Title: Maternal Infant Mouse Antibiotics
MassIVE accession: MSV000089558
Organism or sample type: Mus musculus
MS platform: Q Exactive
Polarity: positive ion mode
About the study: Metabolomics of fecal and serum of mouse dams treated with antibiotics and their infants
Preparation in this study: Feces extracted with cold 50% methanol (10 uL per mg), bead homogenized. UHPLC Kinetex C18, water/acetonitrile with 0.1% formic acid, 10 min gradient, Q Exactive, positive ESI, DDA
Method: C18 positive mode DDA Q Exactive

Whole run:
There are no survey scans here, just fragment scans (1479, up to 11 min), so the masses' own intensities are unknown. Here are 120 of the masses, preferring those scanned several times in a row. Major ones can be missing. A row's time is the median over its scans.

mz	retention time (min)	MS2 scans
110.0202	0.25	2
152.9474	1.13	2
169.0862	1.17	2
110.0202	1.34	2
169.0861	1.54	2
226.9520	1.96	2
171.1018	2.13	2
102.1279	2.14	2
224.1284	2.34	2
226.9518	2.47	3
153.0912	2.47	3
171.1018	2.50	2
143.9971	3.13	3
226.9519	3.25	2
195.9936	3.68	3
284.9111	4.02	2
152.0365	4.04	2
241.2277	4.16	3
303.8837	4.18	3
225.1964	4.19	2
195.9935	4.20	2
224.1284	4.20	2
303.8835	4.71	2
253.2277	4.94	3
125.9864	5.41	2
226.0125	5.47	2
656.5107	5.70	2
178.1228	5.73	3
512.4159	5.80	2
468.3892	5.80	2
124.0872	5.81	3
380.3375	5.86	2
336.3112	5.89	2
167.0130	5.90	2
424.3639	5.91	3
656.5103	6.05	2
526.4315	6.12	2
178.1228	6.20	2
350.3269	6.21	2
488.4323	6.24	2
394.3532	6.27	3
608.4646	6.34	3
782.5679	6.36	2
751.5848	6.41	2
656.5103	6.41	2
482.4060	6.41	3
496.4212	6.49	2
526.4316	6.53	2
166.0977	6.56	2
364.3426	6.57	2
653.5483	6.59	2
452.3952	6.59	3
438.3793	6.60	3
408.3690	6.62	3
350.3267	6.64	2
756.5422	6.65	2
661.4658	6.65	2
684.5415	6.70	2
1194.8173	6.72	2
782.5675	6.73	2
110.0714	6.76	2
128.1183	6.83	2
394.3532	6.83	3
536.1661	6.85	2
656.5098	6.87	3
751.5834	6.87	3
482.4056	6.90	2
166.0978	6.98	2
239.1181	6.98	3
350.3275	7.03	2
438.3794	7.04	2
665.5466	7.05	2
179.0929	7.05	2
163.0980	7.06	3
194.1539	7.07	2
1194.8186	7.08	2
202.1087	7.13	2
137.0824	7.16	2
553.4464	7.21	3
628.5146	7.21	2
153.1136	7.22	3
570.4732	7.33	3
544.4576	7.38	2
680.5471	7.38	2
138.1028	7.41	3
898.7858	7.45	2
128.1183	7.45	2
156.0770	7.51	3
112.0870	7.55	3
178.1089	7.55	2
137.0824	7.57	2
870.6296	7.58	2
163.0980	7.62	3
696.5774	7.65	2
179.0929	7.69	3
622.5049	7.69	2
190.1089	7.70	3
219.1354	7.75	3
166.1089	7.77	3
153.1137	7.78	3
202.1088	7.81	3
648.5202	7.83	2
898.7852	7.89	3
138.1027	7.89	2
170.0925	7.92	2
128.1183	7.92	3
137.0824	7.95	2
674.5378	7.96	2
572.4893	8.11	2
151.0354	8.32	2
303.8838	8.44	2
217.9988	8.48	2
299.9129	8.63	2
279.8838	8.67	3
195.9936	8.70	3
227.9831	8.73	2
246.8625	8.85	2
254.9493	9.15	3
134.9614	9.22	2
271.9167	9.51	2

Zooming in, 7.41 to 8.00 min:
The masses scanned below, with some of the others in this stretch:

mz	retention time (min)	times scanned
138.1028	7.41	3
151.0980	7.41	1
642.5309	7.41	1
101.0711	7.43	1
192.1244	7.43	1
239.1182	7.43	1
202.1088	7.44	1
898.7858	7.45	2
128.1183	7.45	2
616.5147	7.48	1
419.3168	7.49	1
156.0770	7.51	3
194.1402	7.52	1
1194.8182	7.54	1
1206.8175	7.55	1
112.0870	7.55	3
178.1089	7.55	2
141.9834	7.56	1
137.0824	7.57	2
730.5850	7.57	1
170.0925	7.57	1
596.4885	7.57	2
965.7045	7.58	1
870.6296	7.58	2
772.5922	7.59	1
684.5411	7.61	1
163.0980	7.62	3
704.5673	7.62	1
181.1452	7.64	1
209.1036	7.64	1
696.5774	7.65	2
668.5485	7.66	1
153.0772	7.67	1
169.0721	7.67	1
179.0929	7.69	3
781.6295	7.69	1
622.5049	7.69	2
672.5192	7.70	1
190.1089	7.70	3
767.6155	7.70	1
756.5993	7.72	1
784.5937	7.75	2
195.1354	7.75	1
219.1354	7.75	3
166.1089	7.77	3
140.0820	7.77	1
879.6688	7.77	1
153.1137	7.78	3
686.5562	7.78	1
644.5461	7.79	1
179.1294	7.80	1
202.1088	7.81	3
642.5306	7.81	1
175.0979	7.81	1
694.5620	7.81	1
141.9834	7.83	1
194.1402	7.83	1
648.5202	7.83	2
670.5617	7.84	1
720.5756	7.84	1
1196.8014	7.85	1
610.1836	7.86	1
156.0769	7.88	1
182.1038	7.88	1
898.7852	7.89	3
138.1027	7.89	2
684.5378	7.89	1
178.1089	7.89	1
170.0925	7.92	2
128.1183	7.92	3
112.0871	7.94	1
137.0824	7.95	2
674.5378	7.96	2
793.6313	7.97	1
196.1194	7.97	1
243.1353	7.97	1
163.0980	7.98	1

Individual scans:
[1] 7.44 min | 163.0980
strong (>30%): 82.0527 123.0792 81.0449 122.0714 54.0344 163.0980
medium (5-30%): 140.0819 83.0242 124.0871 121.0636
Ion formula C8H11N4+; adduct and structure open.
Peak formulas, by exact mass:
  54.0344: C3H4N+ (C5H7N3 lost)
  81.0449: C4H5N2+ (C4H6N2 lost)
  122.0714: C6H8N3+ (C2H3N lost)
  123.0792: C6H9N3+•
  124.0871: C6H10N3+ (C2HN lost)
  163.0980: C8H11N4+ precursor

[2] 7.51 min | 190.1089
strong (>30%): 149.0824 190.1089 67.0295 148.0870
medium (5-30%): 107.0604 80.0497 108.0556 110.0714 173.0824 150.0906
Ion formula C9H12N5+; adduct and structure open.
Peak formulas, by exact mass:
  67.0295: C3H3N2+ (C6H9N3 lost)
  80.0497: C5H6N+ (C4H6N4 lost)
  107.0604: C6H7N2+ (C3H5N3 lost)
  108.0556: C5H6N3+ (C4H6N2 lost)
  110.0714: C5H8N3+ (C4H4N2 lost)
  148.0870: C8H10N3+ (CH2N2 lost)
  149.0824: C7H9N4+ (C2H3N lost)
  150.0906: C7H10N4+•
  173.0824: C9H9N4+ (NH3 lost)
  190.1089: C9H12N5+ precursor

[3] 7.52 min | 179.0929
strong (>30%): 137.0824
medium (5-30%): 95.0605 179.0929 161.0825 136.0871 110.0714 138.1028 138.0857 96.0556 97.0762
Ion formula C8H11N4O+; adduct and structure open.
Peak formulas, by exact mass:
  95.0605: C5H7N2+ (C3H4N2O lost)
  96.0556: C4H6N3+ (C4H5NO lost)
  97.0762: C5H9N2+ (C3H2N2O lost)
  110.0714: C5H8N3+ (C3H3NO lost)
  136.0871: C7H10N3+ (HNCO lost)
  137.0824: C6H9N4+ (C2H2O lost)
  161.0825: C8H9N4+ (H2O lost)
  179.0929: C8H11N4O+ precursor

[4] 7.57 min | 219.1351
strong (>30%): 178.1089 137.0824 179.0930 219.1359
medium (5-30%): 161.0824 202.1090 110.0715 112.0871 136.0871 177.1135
Ion formula C10H15N6+; adduct and structure open.
Peak formulas, by exact mass:
  110.0715: C5H8N3+ (C5H7N3 lost)
  112.0871: C5H10N3+ (C5H5N3 lost)
  136.0871: C7H10N3+ (C3H5N3 lost)
  137.0824: C6H9N4+ (C4H6N2 lost)
  161.0824: C8H9N4+ (C2H6N2 lost)
  178.1089: C8H12N5+ (C2H3N lost)
  202.1090: C10H12N5+ (NH3 lost)
  219.1359: C10H15N6+ precursor

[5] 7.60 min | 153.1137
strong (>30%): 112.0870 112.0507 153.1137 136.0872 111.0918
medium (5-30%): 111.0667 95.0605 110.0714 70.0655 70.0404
Ion formula C7H13N4+; adduct and structure open.
Peak formulas, by exact mass:
  70.0655: C4H8N+ (C3H5N3 lost)
  95.0605: C5H7N2+ (C2H6N2 lost)
  110.0714: C5H8N3+ (C2H5N lost)
  111.0667: C4H7N4+ (C3H6 lost)
  111.0918: C6H11N2+ (CH2N2 lost)
  112.0870: C5H10N3+ (C2H3N lost)
  136.0872: C7H10N3+ (NH3 lost)
  153.1137: C7H13N4+ precursor

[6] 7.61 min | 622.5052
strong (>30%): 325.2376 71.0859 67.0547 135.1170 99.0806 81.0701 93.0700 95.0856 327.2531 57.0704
Lipid: TG 34:3 (C37H64O6, [M+NH4]+).
Peak formulas, by exact mass:
  57.0704: C4H9+
  67.0547: C5H7+
  71.0859: C5H11+
  81.0701: C6H9+
  93.0700: C7H9+
  95.0856: C7H11+
  99.0806: C6H11O+
  135.1170: C10H15+
  325.2376: C19H33O4+
  327.2531: C19H35O4+

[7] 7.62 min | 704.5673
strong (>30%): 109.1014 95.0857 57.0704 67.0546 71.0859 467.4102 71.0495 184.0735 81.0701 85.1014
Low-mass fragments fit 109.1014 C8H13+, 95.0857 C7H11+, 85.1014 C6H13+, 81.0701 C6H9+, 71.0859 C5H11+, 71.0495 C4H7O+, 67.0546 C5H7+, 57.0704 C4H9+.

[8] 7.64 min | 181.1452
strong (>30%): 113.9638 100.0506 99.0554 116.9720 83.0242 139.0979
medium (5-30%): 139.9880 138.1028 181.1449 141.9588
Ion formula probably C9H17N4+. The call may need more than this one scan. Much of the strong signal is not assigned to this ion.

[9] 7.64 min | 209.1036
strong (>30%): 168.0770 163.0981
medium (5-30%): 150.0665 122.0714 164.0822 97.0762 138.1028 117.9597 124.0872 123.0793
Ion formula probably C9H13N4O2+. A better scan would help confirm this.
Peak formulas, by exact mass:
  97.0762: C5H9N2+ (C4H4N2O2 lost)
  122.0714: C6H8N3+ (C3H5NO2 lost)
  123.0793: C6H9N3+•
  124.0872: C6H10N3+ (C3H3NO2 lost)
  138.1028: C7H12N3+ (C2HNO2 lost)
  150.0665: C7H8N3O+ (C2H5NO lost)
  163.0981: C8H11N4+ (CH2O2 lost)
  164.0822: C8H10N3O+ (CH3NO lost)
  168.0770: C7H10N3O2+ (C2H3N lost)

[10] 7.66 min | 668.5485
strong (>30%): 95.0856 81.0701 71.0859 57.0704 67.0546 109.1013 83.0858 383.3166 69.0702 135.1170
Ion formula probably C39H74NO7+. This ion alone may not settle the call.
Peak formulas, by exact mass:
  57.0704: C4H9+
  67.0546: C5H7+
  69.0702: C5H9+
  71.0859: C5H11+
  81.0701: C6H9+
  83.0858: C6H11+
  95.0856: C7H11+
  109.1013: C8H13+
  135.1170: C10H15+
  383.3166: C23H43O4+

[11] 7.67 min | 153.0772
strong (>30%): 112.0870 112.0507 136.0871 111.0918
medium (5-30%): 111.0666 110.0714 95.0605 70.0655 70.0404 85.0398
Ion formula probably C6H9N4O+.
Peak formulas, by exact mass:
  70.0655: C4H8N+ (C2HN3O lost)
  85.0398: C3H5N2O+ (C3H4N2 lost)
  95.0605: C5H7N2+ (CH2N2O lost)
  110.0714: C5H8N3+ (HNCO lost)
  111.0666: C4H7N4+ (C2H2O lost)
  112.0507: C4H6N3O+ (C2H3N lost)

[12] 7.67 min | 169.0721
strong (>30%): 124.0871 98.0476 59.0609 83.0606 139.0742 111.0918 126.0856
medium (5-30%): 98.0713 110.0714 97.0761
Ion formula probably C6H9N4O2+.

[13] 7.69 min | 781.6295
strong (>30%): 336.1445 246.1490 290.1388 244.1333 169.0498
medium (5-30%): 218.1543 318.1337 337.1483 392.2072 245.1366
Low-mass fragments fit 169.0498 C8H9O4+.

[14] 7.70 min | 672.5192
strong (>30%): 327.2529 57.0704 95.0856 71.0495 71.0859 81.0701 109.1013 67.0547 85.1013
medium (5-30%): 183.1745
Ion formula probably C39H71NNaO6+. This ion alone may not settle the call.
Peak formulas, by exact mass:
  57.0704: C4H9+
  67.0547: C5H7+
  71.0495: C4H7O+
  71.0859: C5H11+
  81.0701: C6H9+
  85.1013: C6H13+
  95.0856: C7H11+
  109.1013: C8H13+
  183.1745: C12H23O+
  327.2529: C19H35O4+

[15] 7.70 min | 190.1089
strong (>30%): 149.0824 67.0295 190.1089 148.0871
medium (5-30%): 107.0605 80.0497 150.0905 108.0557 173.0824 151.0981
Ion formula C9H12N5+; adduct and structure open.
Peak formulas, by exact mass:
  67.0295: C3H3N2+ (C6H9N3 lost)
  80.0497: C5H6N+ (C4H6N4 lost)
  107.0605: C6H7N2+ (C3H5N3 lost)
  108.0557: C5H6N3+ (C4H6N2 lost)
  148.0871: C8H10N3+ (CH2N2 lost)
  149.0824: C7H9N4+ (C2H3N lost)
  150.0905: C7H10N4+•
  151.0981: C7H11N4+ (C2HN lost)
  173.0824: C9H9N4+ (NH3 lost)
  190.1089: C9H12N5+ precursor

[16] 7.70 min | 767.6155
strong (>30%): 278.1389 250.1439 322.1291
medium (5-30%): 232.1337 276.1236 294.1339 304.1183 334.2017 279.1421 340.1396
Ion formula probably C47H84NaO6+. This ion alone may not settle the call. Much of the strong signal is not assigned to this ion.

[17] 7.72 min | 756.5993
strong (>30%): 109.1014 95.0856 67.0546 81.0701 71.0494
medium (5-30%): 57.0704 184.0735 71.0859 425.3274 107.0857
Ranked ion formulas (unconfirmed): C43H82NO9+ 0.87. Top candidate: [M+H]+ of C43H81NO9. Assuming C43H82NO9+: assigned ions: 425.3274 C25H45O5+, 109.1014 C8H13+, 107.0857 C8H11+, 95.0856 C7H11+, 81.0701 C6H9+, 71.0859 C5H11+, 71.0494 C4H7O+, 67.0546 C5H7+, 57.0704 C4H9+.

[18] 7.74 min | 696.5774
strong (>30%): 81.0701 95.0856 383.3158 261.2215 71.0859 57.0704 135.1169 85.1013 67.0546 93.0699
Ion formula probably C41H78NO7+.
Peak formulas, by exact mass:
  57.0704: C4H9+
  67.0546: C5H7+
  71.0859: C5H11+
  81.0701: C6H9+
  85.1013: C6H13+
  93.0699: C7H9+
  95.0856: C7H11+
  135.1169: C10H15+
  261.2215: C18H29O+
  383.3158: C23H43O4+

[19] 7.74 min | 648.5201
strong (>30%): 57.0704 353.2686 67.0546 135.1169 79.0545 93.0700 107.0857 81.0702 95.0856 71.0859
Ion formula probably C39H70NO6+.
Peak formulas, by exact mass:
  57.0704: C4H9+
  67.0546: C5H7+
  71.0859: C5H11+
  79.0545: C6H7+
  81.0702: C6H9+
  93.0700: C7H9+
  95.0856: C7H11+
  107.0857: C8H11+
  135.1169: C10H15+
  353.2686: C21H37O4+

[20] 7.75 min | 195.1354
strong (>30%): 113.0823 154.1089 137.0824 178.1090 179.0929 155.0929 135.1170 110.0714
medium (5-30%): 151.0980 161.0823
Ion formula probably C8H15N6+.
Peak formulas, by exact mass:
  110.0714: C5H8N3+ (C3H7N3 lost)
  113.0823: C4H9N4+ (C4H6N2 lost)
  137.0824: C6H9N4+ (C2H6N2 lost)
  151.0980: C7H11N4+ (CH4N2 lost)
  154.1089: C6H12N5+ (C2H3N lost)
  178.1090: C8H12N5+ (NH3 lost)

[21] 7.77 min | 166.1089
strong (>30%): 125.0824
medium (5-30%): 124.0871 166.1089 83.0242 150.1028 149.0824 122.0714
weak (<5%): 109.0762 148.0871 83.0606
Ion formula C7H12N5+; adduct and structure open.
Peak formulas, by exact mass:
  83.0606: C4H7N2+ (C3H5N3 lost)
  109.0762: C6H9N2+ (CH3N3 lost)
  122.0714: C6H8N3+ (CH4N2 lost)
  124.0871: C6H10N3+ (CH2N2 lost)
  125.0824: C5H9N4+ (C2H3N lost)
  149.0824: C7H9N4+ (NH3 lost)
  166.1089: C7H12N5+ precursor

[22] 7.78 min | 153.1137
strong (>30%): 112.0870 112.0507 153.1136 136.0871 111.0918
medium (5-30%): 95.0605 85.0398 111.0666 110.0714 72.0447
Ion formula C7H13N4+; adduct and structure open.
Peak formulas, by exact mass:
  95.0605: C5H7N2+ (C2H6N2 lost)
  110.0714: C5H8N3+ (C2H5N lost)
  111.0666: C4H7N4+ (C3H6 lost)
  111.0918: C6H11N2+ (CH2N2 lost)
  112.0870: C5H10N3+ (C2H3N lost)
  136.0871: C7H10N3+ (NH3 lost)
  153.1136: C7H13N4+ precursor

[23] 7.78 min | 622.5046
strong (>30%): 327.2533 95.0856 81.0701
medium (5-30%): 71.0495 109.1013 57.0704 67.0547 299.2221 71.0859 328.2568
Ion formula probably C37H68NO6+.
Peak formulas, by exact mass:
  57.0704: C4H9+
  67.0547: C5H7+
  71.0495: C4H7O+
  71.0859: C5H11+
  81.0701: C6H9+
  95.0856: C7H11+
  109.1013: C8H13+
  299.2221: C17H31O4+
  327.2533: C19H35O4+

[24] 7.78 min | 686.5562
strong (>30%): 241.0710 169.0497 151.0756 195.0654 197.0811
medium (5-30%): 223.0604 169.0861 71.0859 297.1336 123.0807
Ion formula probably C39H76NO8+.
Peak formulas, by exact mass:
  71.0859: C5H11+
  123.0807: C8H11O+
  151.0756: C9H11O2+
  169.0497: C8H9O4+
  169.0861: C9H13O3+
  195.0654: C10H11O4+
  197.0811: C10H13O4+
  223.0604: C11H11O5+
  241.0710: C11H13O6+
  297.1336: C15H21O6+

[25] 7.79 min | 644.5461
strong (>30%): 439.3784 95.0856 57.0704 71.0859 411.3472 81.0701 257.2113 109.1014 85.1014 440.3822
Ion formula probably C37H74NO7+.
Peak formulas, by exact mass:
  57.0704: C4H9+
  71.0859: C5H11+
  81.0701: C6H9+
  85.1014: C6H13+
  95.0856: C7H11+
  109.1014: C8H13+
  257.2113: C15H29O3+
  411.3472: C25H47O4+
  439.3784: C27H51O4+

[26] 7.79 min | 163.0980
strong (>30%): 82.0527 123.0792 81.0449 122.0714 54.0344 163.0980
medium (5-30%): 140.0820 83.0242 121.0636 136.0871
Ion formula C8H11N4+; adduct and structure open.
Peak formulas, by exact mass:
  54.0344: C3H4N+ (C5H7N3 lost)
  81.0449: C4H5N2+ (C4H6N2 lost)
  122.0714: C6H8N3+ (C2H3N lost)
  123.0792: C6H9N3+•
  136.0871: C7H10N3+ (HCN lost)
  163.0980: C8H11N4+ precursor

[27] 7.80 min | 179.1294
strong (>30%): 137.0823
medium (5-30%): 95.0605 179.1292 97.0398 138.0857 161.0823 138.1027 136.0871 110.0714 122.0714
Likely formula C9H14N4 ([M+H]+, ion C9H15N4+).
Peak formulas, by exact mass:
  95.0605: C5H7N2+ (C4H8N2 lost)
  110.0714: C5H8N3+ (C4H7N lost)
  122.0714: C6H8N3+ (C3H7N lost)
  136.0871: C7H10N3+ (C2H5N lost)
  137.0823: C6H9N4+ (C3H6 lost)
  138.1027: C7H12N3+ (C2H3N lost)
  179.1292: C9H15N4+ precursor

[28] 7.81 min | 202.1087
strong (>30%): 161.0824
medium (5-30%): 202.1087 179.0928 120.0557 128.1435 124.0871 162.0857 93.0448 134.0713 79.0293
Ion formula C10H12N5+; adduct and structure open.
Peak formulas, by exact mass:
  79.0293: C4H3N2+ (C6H9N3 lost)
  93.0448: C5H5N2+ (C5H7N3 lost)
  120.0557: C6H6N3+ (C4H6N2 lost)
  124.0871: C6H10N3+ (C4H2N2 lost)
  134.0713: C7H8N3+ (C3H4N2 lost)
  161.0824: C8H9N4+ (C2H3N lost)
  202.1087: C10H12N5+ precursor

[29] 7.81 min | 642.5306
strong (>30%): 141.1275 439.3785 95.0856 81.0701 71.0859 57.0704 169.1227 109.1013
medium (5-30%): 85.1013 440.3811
Ion formula probably C37H72NO7+.
Peak formulas, by exact mass:
  57.0704: C4H9+
  71.0859: C5H11+
  81.0701: C6H9+
  85.1013: C6H13+
  95.0856: C7H11+
  109.1013: C8H13+
  141.1275: C9H17O+
  169.1227: C10H17O2+
  439.3785: C27H51O4+

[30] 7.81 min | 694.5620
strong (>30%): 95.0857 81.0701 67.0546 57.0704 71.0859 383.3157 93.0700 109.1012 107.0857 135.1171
Ion formula probably C41H76NO7+. This ion alone may not settle the call.
Peak formulas, by exact mass:
  57.0704: C4H9+
  67.0546: C5H7+
  71.0859: C5H11+
  81.0701: C6H9+
  93.0700: C7H9+
  95.0857: C7H11+
  107.0857: C8H11+
  109.1012: C8H13+
  135.1171: C10H15+
  383.3157: C23H43O4+

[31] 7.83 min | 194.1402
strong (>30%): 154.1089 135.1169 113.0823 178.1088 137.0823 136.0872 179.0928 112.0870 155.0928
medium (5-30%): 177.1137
Ion formula probably C9H16N5+.
Peak formulas, by exact mass:
  112.0870: C5H10N3+ (C4H6N2 lost)
  113.0823: C4H9N4+ (C5H7N lost)
  136.0872: C7H10N3+ (C2H6N2 lost)
  137.0823: C6H9N4+ (C3H7N lost)
  154.1089: C6H12N5+ (C3H4 lost)
  178.1088: C8H12N5+ (CH4 lost)

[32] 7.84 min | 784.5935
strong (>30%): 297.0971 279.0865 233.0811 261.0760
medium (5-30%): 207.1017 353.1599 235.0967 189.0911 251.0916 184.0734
Unknown.

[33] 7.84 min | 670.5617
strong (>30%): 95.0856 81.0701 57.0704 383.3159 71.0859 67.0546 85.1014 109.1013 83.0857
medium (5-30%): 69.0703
Ion formula probably C39H76NO7+.
Peak formulas, by exact mass:
  57.0704: C4H9+
  67.0546: C5H7+
  69.0703: C5H9+
  71.0859: C5H11+
  81.0701: C6H9+
  83.0857: C6H11+
  85.1014: C6H13+
  95.0856: C7H11+
  109.1013: C8H13+
  383.3159: C23H43O4+

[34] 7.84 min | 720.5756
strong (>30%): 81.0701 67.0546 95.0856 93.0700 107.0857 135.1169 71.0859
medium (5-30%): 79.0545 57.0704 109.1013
Ion formula probably C43H78NO7+. This ion alone may not settle the call.
Peak formulas, by exact mass:
  57.0704: C4H9+
  67.0546: C5H7+
  71.0859: C5H11+
  79.0545: C6H7+
  81.0701: C6H9+
  93.0700: C7H9+
  95.0856: C7H11+
  107.0857: C8H11+
  109.1013: C8H13+
  135.1169: C10H15+

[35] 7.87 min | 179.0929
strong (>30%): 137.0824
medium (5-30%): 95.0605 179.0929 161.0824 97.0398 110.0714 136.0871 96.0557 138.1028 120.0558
Ion formula C8H11N4O+; adduct and structure open.
Peak formulas, by exact mass:
  95.0605: C5H7N2+ (C3H4N2O lost)
  96.0557: C4H6N3+ (C4H5NO lost)
  97.0398: C4H5N2O+ (C4H6N2 lost)
  110.0714: C5H8N3+ (C3H3NO lost)
  120.0558: C6H6N3+ (C2H5NO lost)
  136.0871: C7H10N3+ (HNCO lost)
  137.0824: C6H9N4+ (C2H2O lost)
  161.0824: C8H9N4+ (H2O lost)
  179.0929: C8H11N4O+ precursor

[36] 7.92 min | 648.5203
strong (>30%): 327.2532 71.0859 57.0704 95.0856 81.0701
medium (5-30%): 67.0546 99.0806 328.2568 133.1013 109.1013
Ion formula probably C39H70NO6+.
Peak formulas, by exact mass:
  57.0704: C4H9+
  67.0546: C5H7+
  71.0859: C5H11+
  81.0701: C6H9+
  95.0856: C7H11+
  99.0806: C6H11O+
  109.1013: C8H13+
  133.1013: C10H13+
  327.2532: C19H35O4+

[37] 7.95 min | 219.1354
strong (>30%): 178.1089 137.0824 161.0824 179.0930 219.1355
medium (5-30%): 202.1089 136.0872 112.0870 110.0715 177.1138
Ion formula C10H15N6+; adduct and structure open.
Peak formulas, by exact mass:
  110.0715: C5H8N3+ (C5H7N3 lost)
  112.0870: C5H10N3+ (C5H5N3 lost)
  136.0872: C7H10N3+ (C3H5N3 lost)
  137.0824: C6H9N4+ (C4H6N2 lost)
  161.0824: C8H9N4+ (C2H6N2 lost)
  178.1089: C8H12N5+ (C2H3N lost)
  202.1089: C10H12N5+ (NH3 lost)
  219.1355: C10H15N6+ precursor

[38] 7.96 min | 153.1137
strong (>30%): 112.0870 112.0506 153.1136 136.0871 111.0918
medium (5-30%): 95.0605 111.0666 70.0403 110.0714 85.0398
Ion formula C7H13N4+; adduct and structure open.
Peak formulas, by exact mass:
  95.0605: C5H7N2+ (C2H6N2 lost)
  110.0714: C5H8N3+ (C2H5N lost)
  111.0666: C4H7N4+ (C3H6 lost)
  111.0918: C6H11N2+ (CH2N2 lost)
  112.0870: C5H10N3+ (C2H3N lost)
  136.0871: C7H10N3+ (NH3 lost)
  153.1136: C7H13N4+ precursor

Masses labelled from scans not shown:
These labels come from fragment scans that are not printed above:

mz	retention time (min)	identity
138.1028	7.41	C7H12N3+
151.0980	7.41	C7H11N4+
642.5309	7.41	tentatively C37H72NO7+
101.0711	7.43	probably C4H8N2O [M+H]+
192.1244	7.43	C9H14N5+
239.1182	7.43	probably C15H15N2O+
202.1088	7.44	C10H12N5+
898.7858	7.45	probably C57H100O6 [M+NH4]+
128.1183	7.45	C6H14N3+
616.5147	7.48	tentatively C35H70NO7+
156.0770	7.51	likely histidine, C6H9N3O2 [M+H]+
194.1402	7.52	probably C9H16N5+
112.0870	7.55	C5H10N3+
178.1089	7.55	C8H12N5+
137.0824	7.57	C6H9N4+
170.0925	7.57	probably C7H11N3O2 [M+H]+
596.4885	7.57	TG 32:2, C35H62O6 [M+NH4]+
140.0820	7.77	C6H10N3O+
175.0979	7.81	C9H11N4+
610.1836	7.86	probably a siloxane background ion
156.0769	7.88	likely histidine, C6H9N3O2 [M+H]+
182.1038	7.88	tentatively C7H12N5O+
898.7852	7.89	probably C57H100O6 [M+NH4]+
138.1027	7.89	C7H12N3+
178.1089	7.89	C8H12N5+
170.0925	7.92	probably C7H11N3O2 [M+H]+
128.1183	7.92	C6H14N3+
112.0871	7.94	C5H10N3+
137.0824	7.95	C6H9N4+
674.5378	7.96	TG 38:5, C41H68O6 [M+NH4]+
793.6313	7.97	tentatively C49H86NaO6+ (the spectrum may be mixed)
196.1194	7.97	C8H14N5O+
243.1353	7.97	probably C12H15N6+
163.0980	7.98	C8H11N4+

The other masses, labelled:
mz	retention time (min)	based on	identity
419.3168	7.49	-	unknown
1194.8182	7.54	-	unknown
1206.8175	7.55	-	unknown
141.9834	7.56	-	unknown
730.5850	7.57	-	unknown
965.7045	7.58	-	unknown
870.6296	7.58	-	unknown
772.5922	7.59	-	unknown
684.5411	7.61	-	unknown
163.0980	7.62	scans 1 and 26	C8H11N4+
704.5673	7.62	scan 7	unknown
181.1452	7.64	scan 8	tentatively C9H17N4+ (the spectrum may be mixed)
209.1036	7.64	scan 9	tentatively C9H13N4O2+
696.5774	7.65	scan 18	tentatively C41H78NO7+
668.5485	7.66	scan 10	tentatively C39H74NO7+
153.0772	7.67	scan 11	tentatively C6H9N4O+
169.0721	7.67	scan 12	tentatively C6H9N4O2+
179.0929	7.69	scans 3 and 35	C8H11N4O+
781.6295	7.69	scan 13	unknown
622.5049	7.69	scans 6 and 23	TG 34:3, C37H64O6 [M+NH4]+
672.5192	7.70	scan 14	tentatively C39H71NNaO6+
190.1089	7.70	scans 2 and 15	C9H12N5+
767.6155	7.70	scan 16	tentatively C47H84NaO6+ (the spectrum may be mixed)
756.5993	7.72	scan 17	unknown
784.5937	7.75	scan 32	unknown
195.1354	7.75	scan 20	tentatively C8H15N6+
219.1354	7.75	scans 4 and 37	C10H15N6+
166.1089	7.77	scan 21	C7H12N5+
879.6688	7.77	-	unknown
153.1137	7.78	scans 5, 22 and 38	C7H13N4+
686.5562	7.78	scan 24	tentatively C39H76NO8+
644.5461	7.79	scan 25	tentatively C37H74NO7+
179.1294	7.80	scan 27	probably C9H14N4 [M+H]+
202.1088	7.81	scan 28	C10H12N5+
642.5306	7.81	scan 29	tentatively C37H72NO7+
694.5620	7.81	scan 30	tentatively C41H76NO7+
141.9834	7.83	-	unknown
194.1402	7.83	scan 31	tentatively C9H16N5+
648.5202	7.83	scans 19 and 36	tentatively C39H70NO6+
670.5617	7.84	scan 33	tentatively C39H76NO7+
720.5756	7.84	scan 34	tentatively C43H78NO7+
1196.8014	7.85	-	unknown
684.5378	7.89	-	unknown